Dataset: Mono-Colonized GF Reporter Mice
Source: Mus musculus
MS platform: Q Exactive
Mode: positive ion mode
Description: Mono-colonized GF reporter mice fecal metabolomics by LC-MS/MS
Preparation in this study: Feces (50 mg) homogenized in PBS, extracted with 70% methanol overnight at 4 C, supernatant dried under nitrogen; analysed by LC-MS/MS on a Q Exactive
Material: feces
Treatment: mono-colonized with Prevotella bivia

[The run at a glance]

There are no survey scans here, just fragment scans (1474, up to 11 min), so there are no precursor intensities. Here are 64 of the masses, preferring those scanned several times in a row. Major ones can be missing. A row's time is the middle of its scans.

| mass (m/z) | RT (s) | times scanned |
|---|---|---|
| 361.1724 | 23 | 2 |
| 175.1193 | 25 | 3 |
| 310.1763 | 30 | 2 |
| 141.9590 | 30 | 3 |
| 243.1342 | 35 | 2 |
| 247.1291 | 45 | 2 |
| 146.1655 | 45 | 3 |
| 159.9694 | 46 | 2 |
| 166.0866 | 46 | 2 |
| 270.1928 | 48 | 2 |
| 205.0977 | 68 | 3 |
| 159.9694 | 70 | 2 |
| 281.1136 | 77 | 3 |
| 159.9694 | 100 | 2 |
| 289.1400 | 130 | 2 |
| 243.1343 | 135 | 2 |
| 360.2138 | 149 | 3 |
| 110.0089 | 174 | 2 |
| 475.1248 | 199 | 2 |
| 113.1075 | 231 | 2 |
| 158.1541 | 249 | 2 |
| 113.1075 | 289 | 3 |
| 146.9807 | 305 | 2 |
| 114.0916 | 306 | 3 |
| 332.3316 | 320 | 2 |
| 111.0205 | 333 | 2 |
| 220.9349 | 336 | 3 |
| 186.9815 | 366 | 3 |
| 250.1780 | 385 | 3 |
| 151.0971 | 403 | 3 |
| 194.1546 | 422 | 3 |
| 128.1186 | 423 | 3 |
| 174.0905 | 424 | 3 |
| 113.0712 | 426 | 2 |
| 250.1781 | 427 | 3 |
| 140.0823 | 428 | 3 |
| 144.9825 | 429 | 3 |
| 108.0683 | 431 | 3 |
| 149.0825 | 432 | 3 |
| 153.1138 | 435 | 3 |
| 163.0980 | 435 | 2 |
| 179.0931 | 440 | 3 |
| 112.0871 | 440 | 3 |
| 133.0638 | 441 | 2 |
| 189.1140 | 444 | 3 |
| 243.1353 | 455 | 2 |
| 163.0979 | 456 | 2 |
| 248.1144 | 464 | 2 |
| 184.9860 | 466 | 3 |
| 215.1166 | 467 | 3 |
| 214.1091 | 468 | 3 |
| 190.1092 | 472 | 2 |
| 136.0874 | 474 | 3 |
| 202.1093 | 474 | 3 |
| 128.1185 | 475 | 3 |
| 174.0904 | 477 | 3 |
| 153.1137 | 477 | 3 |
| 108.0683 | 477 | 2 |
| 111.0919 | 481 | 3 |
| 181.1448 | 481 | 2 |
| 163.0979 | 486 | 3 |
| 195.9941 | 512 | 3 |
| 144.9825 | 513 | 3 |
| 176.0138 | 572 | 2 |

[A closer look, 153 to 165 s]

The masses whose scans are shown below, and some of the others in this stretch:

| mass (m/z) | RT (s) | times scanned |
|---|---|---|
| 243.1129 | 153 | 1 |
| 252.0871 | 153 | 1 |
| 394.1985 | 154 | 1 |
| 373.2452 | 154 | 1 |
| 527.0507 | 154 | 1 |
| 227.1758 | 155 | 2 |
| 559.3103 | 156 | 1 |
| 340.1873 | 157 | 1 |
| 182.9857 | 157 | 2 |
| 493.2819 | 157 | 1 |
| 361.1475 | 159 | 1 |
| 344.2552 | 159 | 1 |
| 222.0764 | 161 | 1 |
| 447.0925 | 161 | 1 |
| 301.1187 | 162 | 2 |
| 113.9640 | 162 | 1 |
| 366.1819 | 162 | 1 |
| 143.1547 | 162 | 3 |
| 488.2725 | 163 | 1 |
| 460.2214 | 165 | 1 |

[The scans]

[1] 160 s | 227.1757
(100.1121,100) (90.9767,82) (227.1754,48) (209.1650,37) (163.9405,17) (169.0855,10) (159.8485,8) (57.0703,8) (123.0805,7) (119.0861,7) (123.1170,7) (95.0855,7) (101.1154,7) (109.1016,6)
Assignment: Ion formula probably C12H23N2O2+. Confidence 0.81.
Candidates for C12H22N2O2 [M+H]+, with the chance of each:
  1,8-diazacyclotetradecane-2,7-dione, O=C1CCCCC(=O)NCCCCCCN1, p=0.23
  not listed, p=0.77
Annotated peaks:
  57.0703: C4H9+
  95.0855: C7H11+
  100.1121: C6H14N+
  109.1016: C8H13+
  119.0861: C9H11+
  123.0805: C8H11O+
  123.1170: C9H15+
  209.1650: C12H21N2O+
  227.1754: C12H23N2O2+ precursor

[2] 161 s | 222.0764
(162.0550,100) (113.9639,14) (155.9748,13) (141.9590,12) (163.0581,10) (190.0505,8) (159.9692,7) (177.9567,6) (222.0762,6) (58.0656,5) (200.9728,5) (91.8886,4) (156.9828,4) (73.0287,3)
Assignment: Ion C11H12NO4+, likely [M+H]+ of C11H11NO4; structure open. Confidence 0.84.
Annotated peaks:
  58.0656: C3H8N+
  162.0550: C9H8NO2+
  190.0505: C10H8NO3+
  222.0762: C11H12NO4+ precursor

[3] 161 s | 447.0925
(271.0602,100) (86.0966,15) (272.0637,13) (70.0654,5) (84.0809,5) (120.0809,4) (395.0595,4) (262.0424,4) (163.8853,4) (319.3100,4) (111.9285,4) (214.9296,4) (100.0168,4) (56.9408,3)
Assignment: Losses from the precursor: C6H8O6 to 271.0602. Low-mass fragments fit 86.0966 C5H12N+, 70.0654 C4H8N+.

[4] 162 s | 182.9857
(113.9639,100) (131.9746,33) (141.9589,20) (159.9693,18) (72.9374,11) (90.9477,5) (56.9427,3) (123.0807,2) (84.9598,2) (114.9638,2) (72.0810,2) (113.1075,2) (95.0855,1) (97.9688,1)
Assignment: Likely inorganic or metal-containing ion. Confidence 0.80.

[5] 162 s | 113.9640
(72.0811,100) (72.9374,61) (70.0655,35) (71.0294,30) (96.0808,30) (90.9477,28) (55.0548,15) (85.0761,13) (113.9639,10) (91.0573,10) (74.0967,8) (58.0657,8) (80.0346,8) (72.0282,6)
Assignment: Unassigned.

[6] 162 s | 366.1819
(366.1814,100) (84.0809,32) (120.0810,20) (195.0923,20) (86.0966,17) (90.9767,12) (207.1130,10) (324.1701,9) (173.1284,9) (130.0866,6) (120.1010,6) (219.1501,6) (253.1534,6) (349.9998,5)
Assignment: Ion C21H24N3O3+, likely [M+H]+ of C21H23N3O3; structure open. This scan alone may not settle the call. Confidence 0.79.
Candidates for C21H23N3O3 [M+H]+, with the chance of each:
  CC(=O)NC(CCCCNc1c2ccccc2nc2ccccc12)C(=O)O (in silico), p=0.14
  not listed, p=0.86
Annotated peaks:
  84.0809: C5H10N+
  86.0966: C5H12N+
  120.0810: C8H10N+
  130.0866: C6H12NO2+
  173.1284: C8H17N2O2+
  195.0923: C13H11N2+
  207.1130: C11H15N2O2+
  219.1501: C13H19N2O+
  324.1701: C19H22N3O2+
  366.1814: C21H24N3O3+ precursor

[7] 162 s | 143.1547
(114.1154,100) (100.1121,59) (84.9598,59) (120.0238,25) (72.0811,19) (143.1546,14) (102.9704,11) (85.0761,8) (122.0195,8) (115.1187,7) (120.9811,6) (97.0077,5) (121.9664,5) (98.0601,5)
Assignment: Ion C8H19N2+, likely [M+H]+ of C8H18N2; structure open. Confidence 0.74.
Annotated peaks:
  72.0811: C4H10N+
  85.0761: C4H9N2+
  100.1121: C6H14N+
  143.1546: C8H19N2+ precursor

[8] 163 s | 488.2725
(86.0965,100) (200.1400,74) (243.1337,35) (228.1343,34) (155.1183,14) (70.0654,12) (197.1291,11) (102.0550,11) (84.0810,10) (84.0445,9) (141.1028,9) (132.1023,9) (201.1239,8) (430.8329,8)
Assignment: Ion C21H38N5O8+, likely [M+H]+ of C21H37N5O8; structure open. Confidence 0.71.
Annotated peaks:
  70.0654: C4H8N+
  84.0445: C4H6NO+
  84.0810: C5H10N+
  86.0965: C5H12N+
  102.0550: C4H8NO2+
  132.1023: C6H14NO2+
  141.1028: C7H13N2O+
  155.1183: C8H15N2O+
  197.1291: C10H17N2O2+
  200.1400: C9H18N3O2+
  201.1239: C9H17N2O3+
  228.1343: C10H18N3O3+
  243.1337: C11H19N2O4+

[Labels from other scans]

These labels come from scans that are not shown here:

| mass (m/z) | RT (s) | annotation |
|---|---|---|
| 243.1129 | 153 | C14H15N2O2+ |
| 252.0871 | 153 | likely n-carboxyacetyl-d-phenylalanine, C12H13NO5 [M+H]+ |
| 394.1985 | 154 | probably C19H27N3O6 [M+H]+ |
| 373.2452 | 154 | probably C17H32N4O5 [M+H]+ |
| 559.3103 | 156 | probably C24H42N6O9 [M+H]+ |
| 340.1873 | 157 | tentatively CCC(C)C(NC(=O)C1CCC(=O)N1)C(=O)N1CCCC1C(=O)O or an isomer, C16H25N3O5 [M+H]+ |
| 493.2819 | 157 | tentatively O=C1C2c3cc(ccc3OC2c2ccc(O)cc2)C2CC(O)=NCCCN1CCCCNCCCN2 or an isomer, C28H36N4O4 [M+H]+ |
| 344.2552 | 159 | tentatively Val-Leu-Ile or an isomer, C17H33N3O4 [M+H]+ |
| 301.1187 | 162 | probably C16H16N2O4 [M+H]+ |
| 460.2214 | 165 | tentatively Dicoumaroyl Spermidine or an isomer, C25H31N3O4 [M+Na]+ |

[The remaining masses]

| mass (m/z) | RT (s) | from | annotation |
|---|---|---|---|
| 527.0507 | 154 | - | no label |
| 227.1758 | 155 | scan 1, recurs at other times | tentatively C12H23N2O2+ (perhaps background, or a peak's tail) |
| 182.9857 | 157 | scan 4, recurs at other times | probably an inorganic or metal-containing ion (perhaps background, or a peak's tail) |
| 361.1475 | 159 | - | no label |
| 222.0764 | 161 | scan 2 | probably C11H11NO4 [M+H]+ |
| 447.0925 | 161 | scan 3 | no label |
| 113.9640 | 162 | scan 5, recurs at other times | no label (perhaps background, or a peak's tail) |
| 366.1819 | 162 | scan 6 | probably C21H23N3O3 [M+H]+ |
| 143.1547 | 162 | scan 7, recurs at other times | probably C8H18N2 [M+H]+ (perhaps background, or a peak's tail) |
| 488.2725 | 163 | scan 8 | probably C21H37N5O8 [M+H]+ |